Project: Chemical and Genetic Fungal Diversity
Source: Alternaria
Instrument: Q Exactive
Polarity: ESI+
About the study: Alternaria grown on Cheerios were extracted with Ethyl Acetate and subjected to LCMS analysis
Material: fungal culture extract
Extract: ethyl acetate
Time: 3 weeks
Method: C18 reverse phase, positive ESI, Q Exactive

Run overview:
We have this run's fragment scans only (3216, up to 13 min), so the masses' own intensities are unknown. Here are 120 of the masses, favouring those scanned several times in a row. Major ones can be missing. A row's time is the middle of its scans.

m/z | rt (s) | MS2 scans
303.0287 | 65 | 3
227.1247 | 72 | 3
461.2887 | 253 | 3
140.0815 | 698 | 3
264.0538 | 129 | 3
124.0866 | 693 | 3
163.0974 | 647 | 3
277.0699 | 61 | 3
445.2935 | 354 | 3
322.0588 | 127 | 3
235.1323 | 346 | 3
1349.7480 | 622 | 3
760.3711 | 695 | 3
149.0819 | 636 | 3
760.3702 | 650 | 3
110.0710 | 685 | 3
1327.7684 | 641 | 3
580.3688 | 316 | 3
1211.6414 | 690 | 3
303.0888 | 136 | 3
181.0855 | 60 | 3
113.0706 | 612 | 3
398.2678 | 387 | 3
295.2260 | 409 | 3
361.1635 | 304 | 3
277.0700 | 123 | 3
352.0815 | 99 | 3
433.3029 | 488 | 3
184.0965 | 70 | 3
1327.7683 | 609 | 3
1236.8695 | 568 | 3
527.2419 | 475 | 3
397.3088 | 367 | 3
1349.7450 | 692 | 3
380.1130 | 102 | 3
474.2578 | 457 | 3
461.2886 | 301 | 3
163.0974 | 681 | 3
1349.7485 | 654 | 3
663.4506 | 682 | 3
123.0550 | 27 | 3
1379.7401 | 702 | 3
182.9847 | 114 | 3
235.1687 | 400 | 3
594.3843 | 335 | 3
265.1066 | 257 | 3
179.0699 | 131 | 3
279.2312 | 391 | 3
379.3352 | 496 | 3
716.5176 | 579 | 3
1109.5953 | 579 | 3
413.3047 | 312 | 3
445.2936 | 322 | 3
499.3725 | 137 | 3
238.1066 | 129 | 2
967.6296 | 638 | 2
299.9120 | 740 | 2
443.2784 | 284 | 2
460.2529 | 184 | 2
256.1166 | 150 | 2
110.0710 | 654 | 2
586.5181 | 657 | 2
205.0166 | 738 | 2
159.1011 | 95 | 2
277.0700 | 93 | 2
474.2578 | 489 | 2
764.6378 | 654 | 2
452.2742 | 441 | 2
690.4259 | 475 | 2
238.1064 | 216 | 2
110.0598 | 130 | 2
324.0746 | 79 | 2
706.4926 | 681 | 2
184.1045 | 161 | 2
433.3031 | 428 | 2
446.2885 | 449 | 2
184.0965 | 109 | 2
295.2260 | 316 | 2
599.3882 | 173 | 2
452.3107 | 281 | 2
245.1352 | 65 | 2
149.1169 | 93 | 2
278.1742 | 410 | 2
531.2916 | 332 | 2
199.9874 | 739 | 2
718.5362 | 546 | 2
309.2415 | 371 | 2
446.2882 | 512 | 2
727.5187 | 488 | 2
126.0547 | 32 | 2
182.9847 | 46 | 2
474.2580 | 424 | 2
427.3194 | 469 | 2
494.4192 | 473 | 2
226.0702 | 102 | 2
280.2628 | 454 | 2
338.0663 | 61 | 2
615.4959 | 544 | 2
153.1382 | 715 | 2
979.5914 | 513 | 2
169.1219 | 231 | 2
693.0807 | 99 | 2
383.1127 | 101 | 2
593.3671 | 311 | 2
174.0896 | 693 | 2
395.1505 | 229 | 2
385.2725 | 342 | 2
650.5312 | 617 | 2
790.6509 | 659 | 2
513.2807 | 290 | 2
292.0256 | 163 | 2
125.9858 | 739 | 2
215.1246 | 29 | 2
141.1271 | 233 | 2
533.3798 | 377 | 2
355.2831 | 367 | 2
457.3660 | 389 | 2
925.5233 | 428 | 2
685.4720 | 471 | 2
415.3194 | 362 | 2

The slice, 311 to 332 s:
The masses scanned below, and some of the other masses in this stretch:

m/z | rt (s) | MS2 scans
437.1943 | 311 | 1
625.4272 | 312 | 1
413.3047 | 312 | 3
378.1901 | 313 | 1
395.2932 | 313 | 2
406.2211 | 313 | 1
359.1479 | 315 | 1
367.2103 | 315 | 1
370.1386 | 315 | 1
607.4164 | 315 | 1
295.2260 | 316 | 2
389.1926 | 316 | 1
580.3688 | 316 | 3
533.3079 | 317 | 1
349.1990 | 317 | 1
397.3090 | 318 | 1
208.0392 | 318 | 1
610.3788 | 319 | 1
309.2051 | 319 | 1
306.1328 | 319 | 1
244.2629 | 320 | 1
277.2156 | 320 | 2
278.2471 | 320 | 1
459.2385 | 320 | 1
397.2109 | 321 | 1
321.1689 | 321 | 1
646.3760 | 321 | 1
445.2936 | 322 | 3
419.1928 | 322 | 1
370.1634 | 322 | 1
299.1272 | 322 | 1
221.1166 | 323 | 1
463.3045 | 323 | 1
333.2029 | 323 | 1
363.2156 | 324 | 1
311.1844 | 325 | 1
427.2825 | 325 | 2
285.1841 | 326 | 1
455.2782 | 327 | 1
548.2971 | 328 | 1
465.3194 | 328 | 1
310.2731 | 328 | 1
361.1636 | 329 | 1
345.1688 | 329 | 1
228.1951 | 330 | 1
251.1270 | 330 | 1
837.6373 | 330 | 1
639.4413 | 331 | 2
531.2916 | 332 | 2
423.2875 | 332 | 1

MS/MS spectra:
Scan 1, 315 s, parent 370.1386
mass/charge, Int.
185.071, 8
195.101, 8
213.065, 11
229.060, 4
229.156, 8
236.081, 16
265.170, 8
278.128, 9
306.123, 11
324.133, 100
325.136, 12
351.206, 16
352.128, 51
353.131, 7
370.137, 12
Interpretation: C19H20N3O5+; most likely C19H19N3O5 as [M+H]+. No structure assigned. Estimated probability 0.99.

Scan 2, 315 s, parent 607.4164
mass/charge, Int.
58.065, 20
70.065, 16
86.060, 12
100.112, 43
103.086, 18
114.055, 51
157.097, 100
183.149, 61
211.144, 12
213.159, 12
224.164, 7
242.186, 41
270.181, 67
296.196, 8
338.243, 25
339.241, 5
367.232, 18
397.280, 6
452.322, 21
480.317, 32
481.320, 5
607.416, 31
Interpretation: C31H55N6O6+; most likely C31H54N6O6 as [M+H]+. No structure assigned. Estimated probability 0.99.

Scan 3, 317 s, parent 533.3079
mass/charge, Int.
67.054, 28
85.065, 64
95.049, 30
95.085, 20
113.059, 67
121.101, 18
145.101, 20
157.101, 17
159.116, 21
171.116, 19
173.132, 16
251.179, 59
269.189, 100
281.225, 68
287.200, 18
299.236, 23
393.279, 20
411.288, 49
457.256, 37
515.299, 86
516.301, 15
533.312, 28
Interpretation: C30H45O8+; most likely C30H44O8 as [M+H]+. No structure assigned. Estimated probability 0.94.

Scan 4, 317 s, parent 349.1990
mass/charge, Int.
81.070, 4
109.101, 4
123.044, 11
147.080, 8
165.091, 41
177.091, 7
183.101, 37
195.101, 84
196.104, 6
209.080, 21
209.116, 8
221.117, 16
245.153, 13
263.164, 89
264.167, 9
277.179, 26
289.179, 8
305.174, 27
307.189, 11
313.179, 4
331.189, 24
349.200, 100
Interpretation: Best ion formula, uncertain: C20H29O5+. Estimated probability 0.79.

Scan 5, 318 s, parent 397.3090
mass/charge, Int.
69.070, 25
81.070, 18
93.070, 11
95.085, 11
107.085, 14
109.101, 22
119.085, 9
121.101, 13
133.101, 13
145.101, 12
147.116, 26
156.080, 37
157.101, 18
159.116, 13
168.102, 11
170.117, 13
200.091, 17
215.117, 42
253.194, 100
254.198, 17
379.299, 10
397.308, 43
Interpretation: Ion formula C27H41O2+; adduct and structure open. Estimated probability 1.00.
Chance of each structure: diosgenin, CC1CCC2(OC1)OC1CC3C4CC=C5CC(O)CCC5(C)C4CCC3(C)C1C2C as [M+H-H2O]+: 8% | CC1CCC2(OC1)OC1CC3C4CC=C5CC=CCC5(C)C4CCC3(C)C1C2C as [M+H]+ (in silico): 3% | Pseudodiosgenin, CC1=C(CCC(C)CO)OC2CC3C4CC=C5CC(O)CCC5(C)C4CCC3(C)C12 as [M+H-H2O]+: 3% | something else: 86%

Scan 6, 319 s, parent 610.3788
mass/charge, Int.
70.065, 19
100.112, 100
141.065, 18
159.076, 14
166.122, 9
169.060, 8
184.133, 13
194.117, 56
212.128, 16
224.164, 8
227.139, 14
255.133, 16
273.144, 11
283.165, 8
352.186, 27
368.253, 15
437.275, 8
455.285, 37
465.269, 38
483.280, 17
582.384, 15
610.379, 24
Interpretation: C30H52N5O8+; most likely C30H51N5O8 as [M+H]+. No structure assigned. Estimated probability 0.95. Likely class: Peptidomimetics.

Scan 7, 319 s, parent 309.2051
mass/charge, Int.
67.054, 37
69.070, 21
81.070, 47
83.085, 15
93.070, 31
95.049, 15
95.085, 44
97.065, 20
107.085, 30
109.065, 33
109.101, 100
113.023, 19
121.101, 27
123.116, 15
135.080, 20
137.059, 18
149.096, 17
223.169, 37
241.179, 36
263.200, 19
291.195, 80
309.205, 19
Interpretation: Ion formula C18H29O4+; adduct and structure open. Estimated probability 1.00.

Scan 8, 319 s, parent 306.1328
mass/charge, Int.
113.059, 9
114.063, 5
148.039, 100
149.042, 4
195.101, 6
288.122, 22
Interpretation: C16H20NO5+; most likely C16H19NO5 as [M+H]+. No structure assigned. Estimated probability 0.92.

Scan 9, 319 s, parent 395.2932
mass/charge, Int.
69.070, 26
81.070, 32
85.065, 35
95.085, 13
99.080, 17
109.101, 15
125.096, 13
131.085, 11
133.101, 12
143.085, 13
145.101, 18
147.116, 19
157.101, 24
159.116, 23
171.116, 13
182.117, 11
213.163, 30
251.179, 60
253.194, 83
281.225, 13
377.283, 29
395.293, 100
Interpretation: Ion formula C27H39O2+; adduct and structure open. Estimated probability 1.00.

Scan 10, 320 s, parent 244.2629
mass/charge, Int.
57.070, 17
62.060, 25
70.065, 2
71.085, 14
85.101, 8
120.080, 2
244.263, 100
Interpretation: Ion formula C15H34NO+; adduct and structure open. Estimated probability 1.00.

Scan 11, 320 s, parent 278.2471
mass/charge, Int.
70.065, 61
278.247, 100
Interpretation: C18H32NO+; most likely C18H31NO as [M+H]+. No structure assigned. Estimated probability 0.74.

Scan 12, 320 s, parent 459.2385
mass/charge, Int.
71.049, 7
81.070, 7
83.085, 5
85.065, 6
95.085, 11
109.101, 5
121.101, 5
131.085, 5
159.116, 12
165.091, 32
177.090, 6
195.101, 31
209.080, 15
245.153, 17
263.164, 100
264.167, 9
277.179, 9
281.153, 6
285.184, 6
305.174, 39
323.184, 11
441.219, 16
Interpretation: By mass alone: 159.116 C12H15+, 95.085 C7H11+, 85.065 C5H9O+, 81.070 C6H9+, 71.049 C4H7O+.

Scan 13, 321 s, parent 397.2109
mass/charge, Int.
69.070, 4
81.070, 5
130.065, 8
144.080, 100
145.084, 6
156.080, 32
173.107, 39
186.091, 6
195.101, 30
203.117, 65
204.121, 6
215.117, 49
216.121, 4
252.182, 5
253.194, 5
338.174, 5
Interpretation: C23H29N2O4+; most likely C23H28N2O4 as [M+H]+. No structure assigned. Estimated probability 0.98. Likely class: Indoles and derivatives.

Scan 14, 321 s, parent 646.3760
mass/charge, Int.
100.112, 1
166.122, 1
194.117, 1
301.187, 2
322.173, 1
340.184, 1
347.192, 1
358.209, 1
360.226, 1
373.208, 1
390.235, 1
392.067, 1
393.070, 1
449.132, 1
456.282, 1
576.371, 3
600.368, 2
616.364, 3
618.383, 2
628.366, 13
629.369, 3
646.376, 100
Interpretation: C31H53N5NaO8+; most likely C31H53N5O8 as [M+Na]+. No structure assigned. Estimated probability 0.99. Likely class: Peptidomimetics.

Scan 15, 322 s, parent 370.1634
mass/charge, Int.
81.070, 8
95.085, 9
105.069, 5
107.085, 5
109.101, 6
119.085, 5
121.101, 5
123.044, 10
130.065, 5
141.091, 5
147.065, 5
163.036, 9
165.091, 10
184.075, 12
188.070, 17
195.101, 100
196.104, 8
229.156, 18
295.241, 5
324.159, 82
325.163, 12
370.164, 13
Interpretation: C21H24NO5+; most likely C21H23NO5 as [M+H]+. No structure assigned. Estimated probability 0.94.

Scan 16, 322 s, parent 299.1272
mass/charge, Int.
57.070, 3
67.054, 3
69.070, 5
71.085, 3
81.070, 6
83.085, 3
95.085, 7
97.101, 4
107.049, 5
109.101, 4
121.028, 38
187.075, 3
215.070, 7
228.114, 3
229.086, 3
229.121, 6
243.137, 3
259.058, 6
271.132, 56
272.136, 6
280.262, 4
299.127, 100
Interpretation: Ion formula C18H19O4+; adduct and structure open. Estimated probability 0.98.

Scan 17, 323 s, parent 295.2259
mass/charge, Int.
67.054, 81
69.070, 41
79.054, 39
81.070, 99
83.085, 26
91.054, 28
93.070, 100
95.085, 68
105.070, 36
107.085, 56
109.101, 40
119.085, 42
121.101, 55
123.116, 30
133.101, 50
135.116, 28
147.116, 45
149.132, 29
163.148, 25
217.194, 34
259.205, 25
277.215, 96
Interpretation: Ion formula C18H31O3+; adduct and structure open. Estimated probability 1.00.

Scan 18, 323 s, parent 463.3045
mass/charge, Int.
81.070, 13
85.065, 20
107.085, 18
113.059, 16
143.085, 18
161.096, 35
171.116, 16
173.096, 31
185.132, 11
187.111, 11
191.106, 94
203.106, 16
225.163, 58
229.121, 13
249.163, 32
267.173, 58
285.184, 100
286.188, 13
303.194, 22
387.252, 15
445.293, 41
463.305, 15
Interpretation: Ion formula C27H43O6+; adduct and structure open. Estimated probability 1.00. Likely class: Steroids and steroid derivatives.

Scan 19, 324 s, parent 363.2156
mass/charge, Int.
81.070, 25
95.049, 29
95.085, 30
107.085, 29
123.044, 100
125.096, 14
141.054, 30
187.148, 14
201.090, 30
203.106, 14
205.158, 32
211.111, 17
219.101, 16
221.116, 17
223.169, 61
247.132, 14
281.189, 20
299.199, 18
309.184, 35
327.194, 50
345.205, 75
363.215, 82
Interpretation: C21H31O5+; most likely C21H30O5 as [M+H]+. No structure assigned. Estimated probability 0.97. Likely class: Prenol lipids.
Chance of each structure for C21H30O5 [M+H]+: Tricycloalternarene K, CC(CCCC(C)C1=CCC2(C)OC3=C(CC12)C(=O)CCC3O)C(=O)O: 8% | CC(CCCC(C)C1=CCC2(C)OC3=C(CC12)C(=O)C(O)CC3)C(=O)O: 4% | CC(C=O)=CCCC(C)C1=CCC(C)(O)C1CC1=C(O)CCC(O)C1=O: 3% | something else: 85%

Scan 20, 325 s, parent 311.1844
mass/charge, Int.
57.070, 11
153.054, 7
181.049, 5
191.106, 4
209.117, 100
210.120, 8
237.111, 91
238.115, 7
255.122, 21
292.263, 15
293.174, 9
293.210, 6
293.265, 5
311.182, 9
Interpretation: Best ion formula, uncertain: C17H27O5+. Estimated probability 0.83.

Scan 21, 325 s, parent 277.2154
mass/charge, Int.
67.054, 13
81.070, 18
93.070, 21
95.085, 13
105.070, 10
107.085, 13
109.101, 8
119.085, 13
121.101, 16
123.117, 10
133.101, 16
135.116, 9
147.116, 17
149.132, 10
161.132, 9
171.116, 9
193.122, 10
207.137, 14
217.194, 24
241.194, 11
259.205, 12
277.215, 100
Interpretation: Ion formula C18H29O2+; adduct and structure open. Estimated probability 1.00. Likely class: Fatty Acyls.

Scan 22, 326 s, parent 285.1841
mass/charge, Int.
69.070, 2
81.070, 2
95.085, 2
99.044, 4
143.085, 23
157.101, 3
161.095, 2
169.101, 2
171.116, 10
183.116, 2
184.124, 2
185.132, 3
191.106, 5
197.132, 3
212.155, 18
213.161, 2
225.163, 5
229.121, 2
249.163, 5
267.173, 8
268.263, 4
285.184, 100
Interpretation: Ion formula C19H25O2+; adduct and structure open. Estimated probability 0.96.

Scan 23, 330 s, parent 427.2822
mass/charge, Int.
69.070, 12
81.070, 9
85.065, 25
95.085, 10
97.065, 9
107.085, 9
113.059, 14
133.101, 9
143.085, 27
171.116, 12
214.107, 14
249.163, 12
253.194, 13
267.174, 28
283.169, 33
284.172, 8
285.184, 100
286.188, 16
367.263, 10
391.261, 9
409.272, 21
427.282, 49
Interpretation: Ion formula C27H39O4+; adduct and structure open. Estimated probability 0.99.

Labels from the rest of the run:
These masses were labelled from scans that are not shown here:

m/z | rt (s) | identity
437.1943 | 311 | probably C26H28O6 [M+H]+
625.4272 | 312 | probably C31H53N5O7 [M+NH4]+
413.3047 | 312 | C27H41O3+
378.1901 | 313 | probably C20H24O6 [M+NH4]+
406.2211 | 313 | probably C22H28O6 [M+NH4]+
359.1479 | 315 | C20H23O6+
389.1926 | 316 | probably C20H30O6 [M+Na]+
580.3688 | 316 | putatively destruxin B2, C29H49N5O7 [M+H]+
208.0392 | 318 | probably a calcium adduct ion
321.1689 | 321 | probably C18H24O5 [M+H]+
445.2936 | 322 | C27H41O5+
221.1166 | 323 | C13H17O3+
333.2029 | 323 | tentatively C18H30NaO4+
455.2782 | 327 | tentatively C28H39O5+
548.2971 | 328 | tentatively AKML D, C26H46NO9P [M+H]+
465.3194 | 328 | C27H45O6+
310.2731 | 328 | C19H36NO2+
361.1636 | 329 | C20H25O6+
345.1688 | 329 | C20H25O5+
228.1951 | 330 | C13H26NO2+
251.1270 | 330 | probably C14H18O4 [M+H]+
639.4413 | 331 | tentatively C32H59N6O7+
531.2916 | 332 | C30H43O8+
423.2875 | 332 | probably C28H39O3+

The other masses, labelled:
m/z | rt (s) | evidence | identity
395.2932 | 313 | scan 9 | C27H39O2+
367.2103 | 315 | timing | probably [M+H]+ of the molecule that gives 389.1926 (C20H30O6)
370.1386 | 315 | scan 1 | probably C19H19N3O5 [M+H]+
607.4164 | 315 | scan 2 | probably C31H54N6O6 [M+H]+
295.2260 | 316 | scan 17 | C18H31O3+
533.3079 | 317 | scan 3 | probably C30H44O8 [M+H]+
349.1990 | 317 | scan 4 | tentatively C20H29O5+
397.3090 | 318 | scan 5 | C27H41O2+
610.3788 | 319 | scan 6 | probably C30H51N5O8 [M+H]+
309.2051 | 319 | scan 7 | C18H29O4+
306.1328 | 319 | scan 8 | probably C16H19NO5 [M+H]+
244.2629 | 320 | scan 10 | C15H34NO+
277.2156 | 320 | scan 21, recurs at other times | C18H29O2+ (perhaps background, or a peak's tail)
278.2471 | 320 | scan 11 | probably C18H31NO [M+H]+
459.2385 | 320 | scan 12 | unassigned
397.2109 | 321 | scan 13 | probably C23H28N2O4 [M+H]+
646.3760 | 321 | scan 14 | probably C31H53N5O8 [M+Na]+
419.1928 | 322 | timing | probably [M+Na]+ of the molecule that gives 397.2109 (C23H28N2O4)
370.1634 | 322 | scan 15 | probably C21H23NO5 [M+H]+
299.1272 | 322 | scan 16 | C18H19O4+
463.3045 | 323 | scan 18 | C27H43O6+
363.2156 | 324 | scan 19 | probably C21H30O5 [M+H]+
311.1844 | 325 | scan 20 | tentatively C17H27O5+
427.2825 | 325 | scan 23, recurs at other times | C27H39O4+ (perhaps background, or a peak's tail)
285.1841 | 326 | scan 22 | C19H25O2+
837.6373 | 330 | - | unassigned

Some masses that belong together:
- At 316 s, 2 masses probably come from one molecule, C20H30O6: 389.1926 [M+Na]+ and 367.2103 [M+H]+.
- At 321 s, 2 masses probably come from one molecule, C23H28N2O4: 397.2109 [M+H]+ and 419.1928 [M+Na]+.